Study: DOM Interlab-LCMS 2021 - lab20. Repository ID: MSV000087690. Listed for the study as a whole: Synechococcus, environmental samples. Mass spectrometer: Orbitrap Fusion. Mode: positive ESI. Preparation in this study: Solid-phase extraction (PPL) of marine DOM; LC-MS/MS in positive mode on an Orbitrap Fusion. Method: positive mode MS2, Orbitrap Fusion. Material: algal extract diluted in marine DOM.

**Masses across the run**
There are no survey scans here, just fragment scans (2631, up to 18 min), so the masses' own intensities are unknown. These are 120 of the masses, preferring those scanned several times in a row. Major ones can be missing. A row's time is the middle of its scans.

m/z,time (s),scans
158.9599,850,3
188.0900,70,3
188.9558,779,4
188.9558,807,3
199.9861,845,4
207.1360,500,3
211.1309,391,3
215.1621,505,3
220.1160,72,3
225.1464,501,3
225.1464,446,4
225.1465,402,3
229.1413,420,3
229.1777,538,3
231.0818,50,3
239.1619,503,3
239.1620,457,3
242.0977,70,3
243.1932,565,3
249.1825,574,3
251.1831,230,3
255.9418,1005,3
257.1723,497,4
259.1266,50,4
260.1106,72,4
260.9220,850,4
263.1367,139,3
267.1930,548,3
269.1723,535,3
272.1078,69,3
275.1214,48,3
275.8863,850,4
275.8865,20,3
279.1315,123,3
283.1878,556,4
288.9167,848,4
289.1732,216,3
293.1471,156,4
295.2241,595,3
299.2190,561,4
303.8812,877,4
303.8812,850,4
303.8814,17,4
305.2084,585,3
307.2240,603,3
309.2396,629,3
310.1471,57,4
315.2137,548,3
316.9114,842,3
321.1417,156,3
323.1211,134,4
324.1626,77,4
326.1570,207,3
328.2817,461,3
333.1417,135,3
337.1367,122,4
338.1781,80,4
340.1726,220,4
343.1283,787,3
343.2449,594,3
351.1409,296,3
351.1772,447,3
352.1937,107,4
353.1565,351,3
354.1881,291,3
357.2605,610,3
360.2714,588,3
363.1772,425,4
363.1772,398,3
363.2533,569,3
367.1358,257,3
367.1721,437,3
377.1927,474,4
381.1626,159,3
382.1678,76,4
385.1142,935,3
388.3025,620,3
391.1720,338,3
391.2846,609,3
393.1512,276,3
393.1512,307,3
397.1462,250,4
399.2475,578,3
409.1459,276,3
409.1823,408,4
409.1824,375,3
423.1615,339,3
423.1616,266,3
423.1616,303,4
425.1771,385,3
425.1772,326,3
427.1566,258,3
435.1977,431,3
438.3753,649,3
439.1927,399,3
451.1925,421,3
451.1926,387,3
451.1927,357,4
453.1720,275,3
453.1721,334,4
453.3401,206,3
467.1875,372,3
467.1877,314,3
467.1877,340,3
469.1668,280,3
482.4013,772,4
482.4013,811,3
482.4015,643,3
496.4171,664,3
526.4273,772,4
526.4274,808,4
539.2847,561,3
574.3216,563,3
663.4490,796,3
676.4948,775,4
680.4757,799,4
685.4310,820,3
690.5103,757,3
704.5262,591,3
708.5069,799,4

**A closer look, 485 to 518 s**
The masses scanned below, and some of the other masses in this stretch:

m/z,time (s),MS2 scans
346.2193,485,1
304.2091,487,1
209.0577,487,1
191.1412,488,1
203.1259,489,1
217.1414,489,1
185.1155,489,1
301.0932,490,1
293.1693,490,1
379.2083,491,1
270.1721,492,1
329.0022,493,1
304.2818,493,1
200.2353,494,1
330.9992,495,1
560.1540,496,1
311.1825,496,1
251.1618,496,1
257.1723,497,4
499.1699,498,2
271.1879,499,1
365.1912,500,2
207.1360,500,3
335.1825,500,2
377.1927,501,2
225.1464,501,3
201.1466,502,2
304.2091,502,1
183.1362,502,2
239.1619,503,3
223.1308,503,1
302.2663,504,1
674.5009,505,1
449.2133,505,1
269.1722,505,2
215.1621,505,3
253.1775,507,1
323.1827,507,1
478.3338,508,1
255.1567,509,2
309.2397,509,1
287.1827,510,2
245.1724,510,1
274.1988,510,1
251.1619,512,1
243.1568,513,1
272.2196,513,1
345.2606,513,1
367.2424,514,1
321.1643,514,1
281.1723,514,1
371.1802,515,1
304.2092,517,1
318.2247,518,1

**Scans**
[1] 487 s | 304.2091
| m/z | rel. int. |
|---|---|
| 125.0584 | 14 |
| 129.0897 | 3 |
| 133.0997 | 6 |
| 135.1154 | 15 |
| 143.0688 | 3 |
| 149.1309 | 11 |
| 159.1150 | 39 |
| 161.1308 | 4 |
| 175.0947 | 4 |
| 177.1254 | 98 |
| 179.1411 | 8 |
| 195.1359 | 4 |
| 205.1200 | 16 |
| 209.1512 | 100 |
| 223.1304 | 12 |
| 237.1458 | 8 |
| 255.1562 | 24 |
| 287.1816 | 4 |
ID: Composition C15H30NO5+; not identified further.
Peak assignments:
- m/z 287.1816 C15H27O5+ (NH3 lost)
- m/z 255.1562 C14H23O4+
- m/z 237.1458 C14H21O3+
- m/z 223.1304 C13H19O3+
- m/z 209.1512 C13H21O2+
- m/z 205.1200 C13H17O2+
- m/z 195.1359 C12H19O2+
- m/z 179.1411 C12H19O+
- m/z 177.1254 C12H17O+
- m/z 175.0947 C8H15O4+
- m/z 161.1308 C12H17+
- m/z 159.1150 C12H15+
- m/z 149.1309 C11H17+
- m/z 135.1154 C10H15+
- m/z 133.0997 C10H13+
- m/z 125.0584 C7H9O2+

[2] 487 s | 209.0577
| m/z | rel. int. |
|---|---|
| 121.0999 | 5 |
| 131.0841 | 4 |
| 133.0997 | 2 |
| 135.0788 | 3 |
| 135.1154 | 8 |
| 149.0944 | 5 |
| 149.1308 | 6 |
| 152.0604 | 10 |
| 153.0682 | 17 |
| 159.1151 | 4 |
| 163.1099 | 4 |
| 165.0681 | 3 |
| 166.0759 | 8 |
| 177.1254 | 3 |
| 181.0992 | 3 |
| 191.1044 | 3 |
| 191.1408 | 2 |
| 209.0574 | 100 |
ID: Tentative composition C14H9O2+.

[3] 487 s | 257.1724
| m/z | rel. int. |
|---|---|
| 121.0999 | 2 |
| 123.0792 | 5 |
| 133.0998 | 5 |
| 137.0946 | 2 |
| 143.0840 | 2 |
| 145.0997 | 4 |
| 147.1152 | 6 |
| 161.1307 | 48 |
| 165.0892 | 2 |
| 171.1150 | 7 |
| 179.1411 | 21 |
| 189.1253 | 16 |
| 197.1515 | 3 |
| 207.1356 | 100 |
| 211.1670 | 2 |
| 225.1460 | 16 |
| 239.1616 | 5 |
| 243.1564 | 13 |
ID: Composition C14H25O4+; not identified further.
Peak assignments:
- m/z 243.1564 C13H23O4+ (CH2 lost)
- m/z 239.1616 C14H23O3+ (H2O lost)
- m/z 225.1460 C13H21O3+ (CH4O lost)
- m/z 207.1356 C13H19O2+
- m/z 189.1253 C13H17O+
- m/z 179.1411 C12H19O+ (C2H6O3 lost)
- m/z 171.1150 C13H15+
- m/z 161.1307 C12H17+
- m/z 147.1152 C11H15+
- m/z 145.0997 C11H13+
- m/z 133.0998 C10H13+
- m/z 123.0792 C8H11O+

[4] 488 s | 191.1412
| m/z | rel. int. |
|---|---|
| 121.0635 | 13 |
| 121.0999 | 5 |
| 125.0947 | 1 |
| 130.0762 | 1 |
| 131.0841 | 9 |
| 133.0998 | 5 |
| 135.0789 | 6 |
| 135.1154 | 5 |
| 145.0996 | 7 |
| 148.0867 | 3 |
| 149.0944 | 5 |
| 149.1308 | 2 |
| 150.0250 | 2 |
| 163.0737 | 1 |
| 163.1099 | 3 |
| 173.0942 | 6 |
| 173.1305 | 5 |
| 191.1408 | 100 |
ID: Composition C13H19O+; not identified further.
Peak assignments:
- m/z 191.1408 C13H19O+ (precursor)
- m/z 173.1305 C13H17+ (H2O lost)
- m/z 163.1099 C11H15O+ (C2H4 lost)
- m/z 149.1308 C11H17+ (C2H2O lost)
- m/z 149.0944 C10H13O+ (C3H6 lost)
- m/z 148.0867 C10H12O+•
- m/z 145.0996 C11H13+ (C2H6O lost)
- m/z 135.1154 C10H15+ (C3H4O lost)
- m/z 135.0789 C9H11O+ (C4H8 lost)
- m/z 133.0998 C10H13+ (C3H6O lost)
- m/z 131.0841 C10H11+ (C3H8O lost)
- m/z 125.0947 C8H13O+ (C5H6 lost)
- m/z 121.0999 C9H13+ (C4H6O lost)
- m/z 121.0635 C8H9O+ (C5H10 lost)

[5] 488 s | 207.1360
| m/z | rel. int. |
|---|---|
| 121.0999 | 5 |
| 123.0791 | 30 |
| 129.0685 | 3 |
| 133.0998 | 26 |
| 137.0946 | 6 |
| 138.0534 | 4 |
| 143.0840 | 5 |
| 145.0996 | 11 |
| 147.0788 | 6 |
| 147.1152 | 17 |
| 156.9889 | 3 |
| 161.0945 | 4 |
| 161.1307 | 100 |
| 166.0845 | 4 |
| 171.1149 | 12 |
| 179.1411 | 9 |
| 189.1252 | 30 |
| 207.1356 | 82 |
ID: Composition C13H19O2+; not identified further.
Peak assignments:
- m/z 207.1356 C13H19O2+ (precursor)
- m/z 189.1252 C13H17O+ (H2O lost)
- m/z 179.1411 C12H19O+ (CO lost)
- m/z 171.1149 C13H15+ (2 H2O lost)
- m/z 161.1307 C12H17+ (CH2O2 lost)
- m/z 161.0945 C11H13O+ (C2H6O lost)
- m/z 147.1152 C11H15+ (C2H4O2 lost)
- m/z 147.0788 C10H11O+ (C3H8O lost)
- m/z 145.0996 C11H13+ (C2H6O2 lost)
- m/z 143.0840 C11H11+
- m/z 137.0946 C9H13O+ (C4H6O lost)
- m/z 133.0998 C10H13+ (C3H6O2 lost)
- m/z 123.0791 C8H11O+ (C5H8O lost)
- m/z 121.0999 C9H13+ (C4H6O2 lost)

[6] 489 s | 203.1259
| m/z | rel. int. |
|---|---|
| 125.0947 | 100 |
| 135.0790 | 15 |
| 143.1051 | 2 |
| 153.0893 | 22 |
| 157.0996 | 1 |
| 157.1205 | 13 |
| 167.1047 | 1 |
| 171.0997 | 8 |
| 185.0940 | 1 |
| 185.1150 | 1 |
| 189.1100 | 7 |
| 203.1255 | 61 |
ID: Composition C10H19O4+; not identified further. Possibly formed in the source.
Peak assignments:
- m/z 203.1255 C10H19O4+ (precursor)
- m/z 189.1100 C9H17O4+ (CH2 lost)
- m/z 171.0997 C9H15O3+ (CH4O lost)
- m/z 157.1205 C9H17O2+ (CH2O2 lost)
- m/z 153.0893 C9H13O2+
- m/z 135.0790 C9H11O+
- m/z 125.0947 C8H13O+ (C2H6O3 lost)

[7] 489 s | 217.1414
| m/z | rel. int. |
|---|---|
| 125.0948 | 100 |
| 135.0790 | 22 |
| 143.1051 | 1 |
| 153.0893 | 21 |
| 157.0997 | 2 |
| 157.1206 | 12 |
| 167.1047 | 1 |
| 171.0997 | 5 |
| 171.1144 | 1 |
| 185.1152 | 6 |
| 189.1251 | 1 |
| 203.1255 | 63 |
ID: Tentatively Dimethyl azelate, COC(=O)CCCCCCCC(=O)OC (C11H20O4, [M+H]+). Class: Fatty Acyls.
Peak assignments:
- m/z 203.1255 C10H19O4+ (CH2 lost)
- m/z 185.1152 C10H17O3+ (CH4O lost)
- m/z 171.0997 C9H15O3+ (C2H6O lost)
- m/z 157.1206 C9H17O2+ (C2H4O2 lost)
- m/z 153.0893 C9H13O2+
- m/z 135.0790 C9H11O+
- m/z 125.0948 C8H13O+ (C3H8O3 lost)
Candidates for C11H20O4 [M+H]+, with the chance of each:
- Dimethyl azelate, COC(=O)CCCCCCCC(=O)OC, p=0.67
- 10-Methoxy-10-oxodecanoic acid, COC(=O)CCCCCCCCC(=O)O, p=0.04
- not listed, p=0.29

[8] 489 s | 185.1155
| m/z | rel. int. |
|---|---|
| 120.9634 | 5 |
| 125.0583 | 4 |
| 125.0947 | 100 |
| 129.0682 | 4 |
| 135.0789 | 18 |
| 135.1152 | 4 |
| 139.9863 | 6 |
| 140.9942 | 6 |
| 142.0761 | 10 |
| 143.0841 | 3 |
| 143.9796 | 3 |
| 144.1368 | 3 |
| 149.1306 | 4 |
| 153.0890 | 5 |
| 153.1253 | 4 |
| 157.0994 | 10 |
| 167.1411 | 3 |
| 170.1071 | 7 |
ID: Composition C10H17O3+; not identified further.
Peak assignments:
- m/z 153.0890 C9H13O2+ (CH4O lost)
- m/z 135.0789 C9H11O+
- m/z 125.0947 C8H13O+ (C2H4O2 lost)
- m/z 125.0583 C7H9O2+ (C3H8O lost)

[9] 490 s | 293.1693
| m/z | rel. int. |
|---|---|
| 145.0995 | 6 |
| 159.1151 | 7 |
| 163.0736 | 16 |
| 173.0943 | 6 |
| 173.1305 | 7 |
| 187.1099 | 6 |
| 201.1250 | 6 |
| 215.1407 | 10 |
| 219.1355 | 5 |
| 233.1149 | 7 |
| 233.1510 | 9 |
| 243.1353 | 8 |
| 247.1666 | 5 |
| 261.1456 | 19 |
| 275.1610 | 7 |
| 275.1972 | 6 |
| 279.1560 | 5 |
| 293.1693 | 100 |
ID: Unassigned.

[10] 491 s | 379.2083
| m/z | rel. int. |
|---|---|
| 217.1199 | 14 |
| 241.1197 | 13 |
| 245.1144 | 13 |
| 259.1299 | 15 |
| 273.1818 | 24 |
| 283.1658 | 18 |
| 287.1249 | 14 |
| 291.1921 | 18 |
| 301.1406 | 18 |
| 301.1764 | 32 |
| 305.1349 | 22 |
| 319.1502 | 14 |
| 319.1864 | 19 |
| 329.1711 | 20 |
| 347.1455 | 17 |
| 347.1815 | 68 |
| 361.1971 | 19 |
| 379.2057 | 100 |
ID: Ion C21H31O6+, likely [M+H]+ of C21H30O6; structure open.
Peak assignments:
- m/z 379.2057 C21H31O6+ (precursor)
- m/z 361.1971 C21H29O5+ (H2O lost)
- m/z 347.1815 C20H27O5+ (CH4O lost)
- m/z 329.1711 C20H25O4+
- m/z 319.1864 C19H27O4+ (C2H4O2 lost)
- m/z 319.1502 C18H23O5+ (C3H8O lost)
- m/z 305.1349 C17H21O5+ (C4H10O lost)
- m/z 301.1764 C19H25O3+ (C2H6O3 lost)
- m/z 301.1406 C18H21O4+
- m/z 291.1921 C18H27O3+ (C3H4O3 lost)
- m/z 283.1658 C19H23O2+
- m/z 273.1818 C18H25O2+
- m/z 259.1299 C16H19O3+
- m/z 245.1144 C15H17O3+
- m/z 217.1199 C14H17O2+

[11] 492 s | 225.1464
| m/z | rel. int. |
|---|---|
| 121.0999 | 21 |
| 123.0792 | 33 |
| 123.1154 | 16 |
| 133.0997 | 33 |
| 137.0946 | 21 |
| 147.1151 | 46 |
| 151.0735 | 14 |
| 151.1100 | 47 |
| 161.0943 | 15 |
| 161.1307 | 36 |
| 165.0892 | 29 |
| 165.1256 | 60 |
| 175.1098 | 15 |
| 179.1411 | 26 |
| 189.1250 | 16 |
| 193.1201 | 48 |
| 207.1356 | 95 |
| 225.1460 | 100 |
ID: Composition C13H21O3+; not identified further.
Peak assignments:
- m/z 225.1460 C13H21O3+ (precursor)
- m/z 207.1356 C13H19O2+ (H2O lost)
- m/z 193.1201 C12H17O2+ (CH4O lost)
- m/z 189.1250 C13H17O+ (2 H2O lost)
- m/z 179.1411 C12H19O+ (CH2O2 lost)
- m/z 175.1098 C12H15O+
- m/z 165.1256 C11H17O+ (C2H4O2 lost)
- m/z 165.0892 C10H13O2+ (C3H8O lost)
- m/z 161.1307 C12H17+ (CH2O2 + H2O lost)
- m/z 161.0943 C11H13O+
- m/z 151.1100 C10H15O+ (C3H6O2 lost)
- m/z 151.0735 C9H11O2+ (C4H10O lost)
- m/z 147.1151 C11H15+ (C2H6O3 lost)
- m/z 137.0946 C9H13O+ (C4H8O2 lost)
- m/z 133.0997 C10H13+ (C3H8O3 lost)
- m/z 123.1154 C9H15+
- m/z 123.0792 C8H11O+
- m/z 121.0999 C9H13+

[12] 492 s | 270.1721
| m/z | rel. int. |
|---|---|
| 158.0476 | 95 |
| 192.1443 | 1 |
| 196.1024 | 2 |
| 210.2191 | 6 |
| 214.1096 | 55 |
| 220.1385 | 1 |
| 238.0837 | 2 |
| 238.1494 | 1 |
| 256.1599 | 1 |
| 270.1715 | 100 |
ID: Ion C12H24N5S+, likely [M+H]+ of C12H23N5S; structure open.
Peak assignments:
- m/z 270.1715 C12H24N5S+ (precursor)
- m/z 214.1096 C8H16N5S+ (C4H8 lost)
Candidates for C12H23N5S [M+H]+, with the chance of each:
- CSc1nc(NCC(C)C)nc(NCC(C)C)n1, p=0.07
- CSc1nc(NC(C)(C)C)nc(NC(C)(C)C)n1, p=0.06
- not listed, p=0.87

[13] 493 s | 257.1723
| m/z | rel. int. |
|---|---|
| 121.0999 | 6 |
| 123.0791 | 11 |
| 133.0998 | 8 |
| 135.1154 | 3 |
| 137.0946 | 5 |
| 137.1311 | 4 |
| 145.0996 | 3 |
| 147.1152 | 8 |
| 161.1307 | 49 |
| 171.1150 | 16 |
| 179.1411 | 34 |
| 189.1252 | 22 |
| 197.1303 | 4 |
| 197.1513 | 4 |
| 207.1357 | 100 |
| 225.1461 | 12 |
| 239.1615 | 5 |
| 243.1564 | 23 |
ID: Composition C14H25O4+; not identified further.
Peak assignments:
- m/z 243.1564 C13H23O4+ (CH2 lost)
- m/z 239.1615 C14H23O3+ (H2O lost)
- m/z 225.1461 C13H21O3+ (CH4O lost)
- m/z 207.1357 C13H19O2+
- m/z 197.1513 C12H21O2+ (C2H4O2 lost)
- m/z 189.1252 C13H17O+
- m/z 179.1411 C12H19O+ (C2H6O3 lost)
- m/z 171.1150 C13H15+
- m/z 161.1307 C12H17+
- m/z 147.1152 C11H15+
- m/z 137.1311 C10H17+
- m/z 137.0946 C9H13O+
- m/z 133.0998 C10H13+
- m/z 123.0791 C8H11O+
- m/z 121.0999 C9H13+

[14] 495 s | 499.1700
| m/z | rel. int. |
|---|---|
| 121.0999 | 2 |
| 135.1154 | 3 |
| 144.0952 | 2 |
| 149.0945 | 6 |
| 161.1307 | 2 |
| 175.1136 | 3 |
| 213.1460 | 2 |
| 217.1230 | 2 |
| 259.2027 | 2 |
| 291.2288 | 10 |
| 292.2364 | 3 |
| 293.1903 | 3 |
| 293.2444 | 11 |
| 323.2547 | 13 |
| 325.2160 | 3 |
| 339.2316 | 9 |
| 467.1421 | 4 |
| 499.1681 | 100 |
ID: Precursor loses CH4O to 467.1421. Low-mass fragments fit 161.1307 C12H17+, 149.0945 C10H13O+, 135.1154 C10H15+, 121.0999 C9H13+.

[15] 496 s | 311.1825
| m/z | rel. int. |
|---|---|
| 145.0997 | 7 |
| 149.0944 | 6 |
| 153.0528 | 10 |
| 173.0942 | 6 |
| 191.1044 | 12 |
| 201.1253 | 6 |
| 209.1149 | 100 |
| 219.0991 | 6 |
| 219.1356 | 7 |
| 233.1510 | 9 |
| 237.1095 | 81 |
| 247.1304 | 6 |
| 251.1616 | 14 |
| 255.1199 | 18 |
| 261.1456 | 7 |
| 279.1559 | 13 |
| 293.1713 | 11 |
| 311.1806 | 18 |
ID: Tentative composition C17H27O5+.
Peak assignments:
- m/z 311.1806 C17H27O5+ (precursor)
- m/z 293.1713 C17H25O4+ (H2O lost)
- m/z 279.1559 C16H23O4+ (CH4O lost)
- m/z 261.1456 C16H21O3+
- m/z 255.1199 C13H19O5+ (C4H8 lost)
- m/z 251.1616 C15H23O3+ (C2H4O2 lost)
- m/z 247.1304 C15H19O3+
- m/z 237.1095 C13H17O4+ (C4H10O lost)
- m/z 233.1510 C15H21O2+ (C2H6O3 lost)
- m/z 219.1356 C14H19O2+ (C3H8O3 lost)
- m/z 209.1149 C12H17O3+
- m/z 201.1253 C14H17O+
- m/z 191.1044 C12H15O2+
- m/z 153.0528 C8H9O3+
- m/z 149.0944 C10H13O+
- m/z 145.0997 C11H13+

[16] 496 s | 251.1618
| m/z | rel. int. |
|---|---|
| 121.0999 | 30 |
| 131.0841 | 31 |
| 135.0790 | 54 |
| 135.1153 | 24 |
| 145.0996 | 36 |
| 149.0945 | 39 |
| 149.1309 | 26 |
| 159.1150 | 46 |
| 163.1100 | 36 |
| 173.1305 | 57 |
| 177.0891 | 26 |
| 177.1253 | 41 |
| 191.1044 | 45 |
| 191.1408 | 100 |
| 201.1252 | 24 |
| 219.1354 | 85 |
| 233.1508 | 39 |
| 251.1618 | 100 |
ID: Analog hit: a known compound | CC(C(=O)O)=C1CCC2(C)CCC(=O)C(C)C2C1=O | [M+H]+ | delta -13.9793 | +H2 -O. Formula C15H22O3, [M+H]+. Treat the relationship as a lead only.
Peak assignments:
- m/z 251.1618 C15H23O3+ (precursor)
- m/z 233.1508 C15H21O2+ (H2O lost)
- m/z 219.1354 C14H19O2+ (CH4O lost)
- m/z 201.1252 C14H17O+
- m/z 191.1408 C13H19O+ (C2H4O2 lost)
- m/z 191.1044 C12H15O2+ (C3H8O lost)
- m/z 177.1253 C12H17O+ (C3H6O2 lost)
- m/z 177.0891 C11H13O2+ (C4H10O lost)
- m/z 173.1305 C13H17+ (C2H6O3 lost)
- m/z 163.1100 C11H15O+ (C4H8O2 lost)
- m/z 159.1150 C12H15+ (C3H8O3 lost)
- m/z 149.1309 C11H17+
- m/z 149.0945 C10H13O+
- m/z 145.0996 C11H13+
- m/z 135.1153 C10H15+
- m/z 135.0790 C9H11O+
- m/z 131.0841 C10H11+
- m/z 121.0999 C9H13+

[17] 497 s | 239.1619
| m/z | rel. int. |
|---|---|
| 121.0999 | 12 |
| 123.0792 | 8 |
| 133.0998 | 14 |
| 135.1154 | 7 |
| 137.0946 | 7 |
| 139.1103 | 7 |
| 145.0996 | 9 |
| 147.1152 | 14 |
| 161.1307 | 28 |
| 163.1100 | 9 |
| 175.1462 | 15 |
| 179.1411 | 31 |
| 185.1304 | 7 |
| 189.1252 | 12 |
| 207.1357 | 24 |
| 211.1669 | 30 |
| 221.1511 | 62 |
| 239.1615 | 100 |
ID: Composition C14H23O3+; not identified further.
Peak assignments:
- m/z 239.1615 C14H23O3+ (precursor)
- m/z 221.1511 C14H21O2+ (H2O lost)
- m/z 211.1669 C13H23O2+ (CO lost)
- m/z 207.1357 C13H19O2+ (CH4O lost)
- m/z 189.1252 C13H17O+
- m/z 185.1304 C14H17+ (3 H2O lost)
- m/z 179.1411 C12H19O+ (C2H4O2 lost)
- m/z 175.1462 C13H19+ (CH2O2 + H2O lost)
- m/z 163.1100 C11H15O+ (C3H8O2 lost)
- m/z 161.1307 C12H17+ (C2H6O3 lost)
- m/z 147.1152 C11H15+ (C3H8O3 lost)
- m/z 145.0996 C11H13+
- m/z 139.1103 C9H15O+
- m/z 137.0946 C9H13O+
- m/z 135.1154 C10H15+
- m/z 133.0998 C10H13+
- m/z 123.0792 C8H11O+
- m/z 121.0999 C9H13+

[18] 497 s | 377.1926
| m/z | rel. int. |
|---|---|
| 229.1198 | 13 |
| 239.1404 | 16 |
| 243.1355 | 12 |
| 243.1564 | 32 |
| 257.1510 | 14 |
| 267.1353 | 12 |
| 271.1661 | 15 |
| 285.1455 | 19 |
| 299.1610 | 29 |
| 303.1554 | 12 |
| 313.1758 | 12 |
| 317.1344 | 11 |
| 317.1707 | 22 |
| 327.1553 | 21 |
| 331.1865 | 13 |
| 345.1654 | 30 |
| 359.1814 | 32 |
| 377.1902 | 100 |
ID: Ion C21H29O6+, likely [M+H]+ of C21H28O6; structure open.
Peak assignments:
- m/z 377.1902 C21H29O6+ (precursor)
- m/z 359.1814 C21H27O5+ (H2O lost)
- m/z 345.1654 C20H25O5+ (CH4O lost)
- m/z 331.1865 C20H27O4+ (CH2O2 lost)
- m/z 327.1553 C20H23O4+
- m/z 317.1707 C19H25O4+ (C2H4O2 lost)
- m/z 317.1344 C18H21O5+ (C3H8O lost)
- m/z 313.1758 C20H25O3+ (CH2O2 + H2O lost)
- m/z 303.1554 C18H23O4+ (C3H6O2 lost)
- m/z 299.1610 C19H23O3+ (C2H6O3 lost)
- m/z 285.1455 C18H21O3+ (C3H8O3 lost)
- m/z 271.1661 C18H23O2+
- m/z 267.1353 C18H19O2+
- m/z 257.1510 C17H21O2+
- m/z 243.1564 C13H23O4+
- m/z 243.1355 C16H19O2+
- m/z 239.1404 C17H19O+
- m/z 229.1198 C15H17O2+

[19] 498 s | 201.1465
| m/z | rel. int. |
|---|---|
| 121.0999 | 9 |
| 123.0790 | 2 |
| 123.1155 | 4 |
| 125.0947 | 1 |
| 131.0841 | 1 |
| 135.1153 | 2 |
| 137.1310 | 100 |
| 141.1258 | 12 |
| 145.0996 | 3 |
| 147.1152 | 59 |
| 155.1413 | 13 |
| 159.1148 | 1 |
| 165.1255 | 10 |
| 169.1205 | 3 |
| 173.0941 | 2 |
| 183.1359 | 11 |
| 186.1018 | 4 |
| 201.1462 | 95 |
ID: Composition C11H21O3+; not identified further.
Peak assignments:
- m/z 201.1462 C11H21O3+ (precursor)
- m/z 183.1359 C11H19O2+ (H2O lost)
- m/z 165.1255 C11H17O+ (2 H2O lost)
- m/z 155.1413 C10H19O+ (CH2O2 lost)
- m/z 147.1152 C11H15+ (3 H2O lost)
- m/z 141.1258 C9H17O+ (C2H4O2 lost)
- m/z 137.1310 C10H17+ (CH2O2 + H2O lost)
- m/z 121.0999 C9H13+

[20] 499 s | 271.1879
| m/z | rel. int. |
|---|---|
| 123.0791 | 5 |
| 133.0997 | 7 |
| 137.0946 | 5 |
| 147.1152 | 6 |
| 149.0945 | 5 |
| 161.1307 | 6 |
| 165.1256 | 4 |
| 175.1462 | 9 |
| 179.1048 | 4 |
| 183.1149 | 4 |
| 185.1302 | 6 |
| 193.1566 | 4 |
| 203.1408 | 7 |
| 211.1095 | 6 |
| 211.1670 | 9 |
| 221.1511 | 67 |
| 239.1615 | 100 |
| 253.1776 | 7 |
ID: Ion C15H27O4+, likely [M+H]+ of C15H26O4; structure open.
Peak assignments:
- m/z 253.1776 C15H25O3+ (H2O lost)
- m/z 239.1615 C14H23O3+ (CH4O lost)
- m/z 221.1511 C14H21O2+
- m/z 211.1670 C13H23O2+ (C2H4O2 lost)
- m/z 203.1408 C14H19O+
- m/z 193.1566 C13H21O+ (C2H6O3 lost)
- m/z 185.1302 C14H17+
- m/z 183.1149 C14H15+
- m/z 175.1462 C13H19+
- m/z 165.1256 C11H17O+
- m/z 161.1307 C12H17+
- m/z 149.0945 C10H13O+
- m/z 147.1152 C11H15+
- m/z 137.0946 C9H13O+
- m/z 133.0997 C10H13+
- m/z 123.0791 C8H11O+

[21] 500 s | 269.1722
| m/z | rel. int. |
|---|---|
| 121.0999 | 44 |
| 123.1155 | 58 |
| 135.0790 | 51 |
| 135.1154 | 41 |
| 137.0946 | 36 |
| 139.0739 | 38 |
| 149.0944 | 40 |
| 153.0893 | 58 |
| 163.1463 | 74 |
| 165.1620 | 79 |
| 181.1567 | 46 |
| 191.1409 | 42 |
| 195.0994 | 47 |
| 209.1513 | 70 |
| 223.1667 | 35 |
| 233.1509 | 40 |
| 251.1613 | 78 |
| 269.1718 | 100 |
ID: Composition C15H25O4+; not identified further.
Peak assignments:
- m/z 269.1718 C15H25O4+ (precursor)
- m/z 251.1613 C15H23O3+ (H2O lost)
- m/z 233.1509 C15H21O2+ (2 H2O lost)
- m/z 223.1667 C14H23O2+ (CH2O2 lost)
- m/z 209.1513 C13H21O2+ (C2H4O2 lost)
- m/z 195.0994 C11H15O3+ (C4H10O lost)
- m/z 191.1409 C13H19O+ (C2H6O3 lost)
- m/z 181.1567 C12H21O+ (C3H4O3 lost)
- m/z 165.1620 C12H21+
- m/z 163.1463 C12H19+
- m/z 153.0893 C9H13O2+
- m/z 149.0944 C10H13O+
- m/z 139.0739 C8H11O2+
- m/z 137.0946 C9H13O+
- m/z 135.1154 C10H15+
- m/z 135.0790 C9H11O+
- m/z 123.1155 C9H15+
- m/z 121.0999 C9H13+

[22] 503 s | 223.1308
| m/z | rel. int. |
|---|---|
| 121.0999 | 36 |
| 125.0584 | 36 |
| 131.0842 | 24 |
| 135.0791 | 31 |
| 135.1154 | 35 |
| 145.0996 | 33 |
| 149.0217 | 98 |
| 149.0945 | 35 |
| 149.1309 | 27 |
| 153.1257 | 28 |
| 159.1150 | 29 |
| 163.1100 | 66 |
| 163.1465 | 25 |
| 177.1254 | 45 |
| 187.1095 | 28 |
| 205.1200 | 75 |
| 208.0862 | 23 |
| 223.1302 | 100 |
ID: Ion C13H19O3+, likely [M+H]+ of C13H18O3; structure open.
Peak assignments:
- m/z 223.1302 C13H19O3+ (precursor)
- m/z 205.1200 C13H17O2+ (H2O lost)
- m/z 187.1095 C13H15O+ (2 H2O lost)
- m/z 177.1254 C12H17O+ (CH2O2 lost)
- m/z 163.1100 C11H15O+ (C2H4O2 lost)
- m/z 159.1150 C12H15+ (CH2O2 + H2O lost)
- m/z 153.1257 C10H17O+ (C3H2O2 lost)
- m/z 149.1309 C11H17+ (C2H2O3 lost)
- m/z 149.0945 C10H13O+ (C3H6O2 lost)
- m/z 145.0996 C11H13+ (C2H6O3 lost)
- m/z 135.1154 C10H15+ (C3H4O3 lost)
- m/z 135.0791 C9H11O+ (C4H8O2 lost)
- m/z 131.0842 C10H11+ (C3H8O3 lost)
- m/z 125.0584 C7H9O2+ (C6H10O lost)
- m/z 121.0999 C9H13+

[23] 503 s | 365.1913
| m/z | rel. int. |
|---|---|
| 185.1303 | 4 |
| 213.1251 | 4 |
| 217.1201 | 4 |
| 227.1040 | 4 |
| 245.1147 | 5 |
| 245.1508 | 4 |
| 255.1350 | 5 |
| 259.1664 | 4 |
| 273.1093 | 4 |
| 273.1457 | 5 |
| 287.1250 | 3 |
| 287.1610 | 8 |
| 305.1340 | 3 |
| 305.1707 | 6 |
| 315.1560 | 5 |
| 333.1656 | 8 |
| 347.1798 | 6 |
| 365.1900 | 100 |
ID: Tentative composition C20H29O6+. This scan alone may not settle the call.
Peak assignments:
- m/z 365.1900 C20H29O6+ (precursor)
- m/z 333.1656 C19H25O5+ (CH4O lost)
- m/z 315.1560 C19H23O4+
- m/z 305.1707 C18H25O4+ (C2H4O2 lost)
- m/z 287.1610 C18H23O3+ (C2H6O3 lost)
- m/z 287.1250 C17H19O4+
- m/z 273.1457 C17H21O3+ (C3H8O3 lost)
- m/z 259.1664 C17H23O2+
- m/z 255.1350 C17H19O2+
- m/z 245.1508 C16H21O2+
- m/z 245.1147 C15H17O3+
- m/z 217.1201 C14H17O2+
- m/z 213.1251 C15H17O+
- m/z 185.1303 C14H17+

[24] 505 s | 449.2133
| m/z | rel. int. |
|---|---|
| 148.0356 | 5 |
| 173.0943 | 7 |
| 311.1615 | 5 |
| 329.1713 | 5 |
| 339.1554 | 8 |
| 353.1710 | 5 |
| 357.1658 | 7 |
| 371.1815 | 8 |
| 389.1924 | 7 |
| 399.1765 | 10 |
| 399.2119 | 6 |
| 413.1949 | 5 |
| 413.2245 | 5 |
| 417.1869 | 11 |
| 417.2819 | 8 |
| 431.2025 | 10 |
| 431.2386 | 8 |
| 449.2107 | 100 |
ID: Ion C24H33O8+, likely [M+H]+ of C24H32O8; structure open.
Peak assignments:
- m/z 449.2107 C24H33O8+ (precursor)
- m/z 431.2025 C24H31O7+ (H2O lost)
- m/z 417.1869 C23H29O7+ (CH4O lost)
- m/z 399.1765 C23H27O6+
- m/z 389.1924 C22H29O6+ (C2H4O2 lost)
- m/z 371.1815 C22H27O5+ (C2H6O3 lost)
- m/z 357.1658 C21H25O5+ (C3H8O3 lost)
- m/z 353.1710 C22H25O4+
- m/z 339.1554 C21H23O4+
- m/z 329.1713 C20H25O4+
- m/z 311.1615 C20H23O3+
- m/z 173.0943 C12H13O+

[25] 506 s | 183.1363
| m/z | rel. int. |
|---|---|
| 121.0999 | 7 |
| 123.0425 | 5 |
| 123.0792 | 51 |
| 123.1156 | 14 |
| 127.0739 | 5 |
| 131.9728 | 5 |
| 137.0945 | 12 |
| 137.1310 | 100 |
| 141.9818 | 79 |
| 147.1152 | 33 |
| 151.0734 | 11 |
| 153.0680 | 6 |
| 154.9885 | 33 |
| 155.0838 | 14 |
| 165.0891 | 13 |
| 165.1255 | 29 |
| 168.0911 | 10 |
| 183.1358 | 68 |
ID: Composition C11H19O2+; not identified further.
Peak assignments:
- m/z 183.1358 C11H19O2+ (precursor)
- m/z 165.1255 C11H17O+ (H2O lost)
- m/z 147.1152 C11H15+ (2 H2O lost)
- m/z 137.1310 C10H17+ (CH2O2 lost)
- m/z 137.0945 C9H13O+ (C2H6O lost)
- m/z 127.0739 C7H11O2+ (C4H8 lost)
- m/z 123.1156 C9H15+ (C2H4O2 lost)
- m/z 123.0792 C8H11O+ (C3H8O lost)
- m/z 121.0999 C9H13+ (C2H6O2 lost)

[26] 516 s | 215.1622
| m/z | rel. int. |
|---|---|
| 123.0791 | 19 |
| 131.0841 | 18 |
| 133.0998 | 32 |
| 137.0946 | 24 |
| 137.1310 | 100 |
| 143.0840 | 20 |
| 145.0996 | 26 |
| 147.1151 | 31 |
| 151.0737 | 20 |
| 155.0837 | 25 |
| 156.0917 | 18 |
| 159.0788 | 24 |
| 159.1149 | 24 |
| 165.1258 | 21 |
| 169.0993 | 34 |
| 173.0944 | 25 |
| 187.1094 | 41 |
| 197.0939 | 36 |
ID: Tentative composition C12H23O3+. This spectrum alone may not be enough to confirm it.

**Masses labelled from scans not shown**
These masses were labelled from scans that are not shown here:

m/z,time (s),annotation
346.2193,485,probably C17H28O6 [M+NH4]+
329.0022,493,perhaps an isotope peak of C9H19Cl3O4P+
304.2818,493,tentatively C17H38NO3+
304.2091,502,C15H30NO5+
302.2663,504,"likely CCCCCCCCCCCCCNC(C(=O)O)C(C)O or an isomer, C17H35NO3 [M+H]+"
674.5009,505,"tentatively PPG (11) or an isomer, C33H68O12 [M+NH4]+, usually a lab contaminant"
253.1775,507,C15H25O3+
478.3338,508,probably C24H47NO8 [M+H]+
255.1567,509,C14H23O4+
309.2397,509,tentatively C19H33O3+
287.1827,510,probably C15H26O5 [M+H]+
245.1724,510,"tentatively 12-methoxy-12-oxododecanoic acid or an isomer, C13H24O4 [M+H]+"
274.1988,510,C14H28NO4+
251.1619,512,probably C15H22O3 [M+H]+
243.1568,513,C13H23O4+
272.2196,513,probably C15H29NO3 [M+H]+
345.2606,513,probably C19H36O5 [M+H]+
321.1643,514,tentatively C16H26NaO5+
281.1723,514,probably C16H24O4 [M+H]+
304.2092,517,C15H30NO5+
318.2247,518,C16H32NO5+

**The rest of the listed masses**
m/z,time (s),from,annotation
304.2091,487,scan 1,C15H30NO5+
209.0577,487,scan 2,tentatively C14H9O2+
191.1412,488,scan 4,C13H19O+
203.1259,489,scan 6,C10H19O4+
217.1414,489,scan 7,"tentatively Dimethyl azelate, C11H20O4 [M+H]+"
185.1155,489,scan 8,C10H17O3+
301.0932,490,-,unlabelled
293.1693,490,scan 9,unlabelled
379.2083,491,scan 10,probably C21H30O6 [M+H]+
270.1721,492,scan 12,probably C12H23N5S [M+H]+
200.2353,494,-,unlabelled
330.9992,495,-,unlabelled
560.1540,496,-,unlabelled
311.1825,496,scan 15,tentatively C17H27O5+
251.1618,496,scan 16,probably C15H22O3 [M+H]+
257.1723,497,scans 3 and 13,C14H25O4+
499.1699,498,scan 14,unlabelled
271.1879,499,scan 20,probably C15H26O4 [M+H]+
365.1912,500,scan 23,tentatively C20H29O6+
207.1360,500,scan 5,C13H19O2+
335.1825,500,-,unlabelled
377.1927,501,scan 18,probably C21H28O6 [M+H]+
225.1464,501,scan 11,C13H21O3+
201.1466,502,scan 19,C11H21O3+
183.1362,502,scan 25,C11H19O2+
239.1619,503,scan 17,C14H23O3+
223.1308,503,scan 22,probably C13H18O3 [M+H]+
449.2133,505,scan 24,probably C24H32O8 [M+H]+
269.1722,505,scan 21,C15H25O4+
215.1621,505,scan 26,tentatively C12H23O3+
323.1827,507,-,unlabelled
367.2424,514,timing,probably [M+Na]+ of the molecule that gives 345.2606 (C19H36O5)
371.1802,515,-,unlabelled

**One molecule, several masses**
- At 513 s, 2 masses probably come from one molecule, C19H36O5: 345.2606 [M+H]+ and 367.2424 [M+Na]+.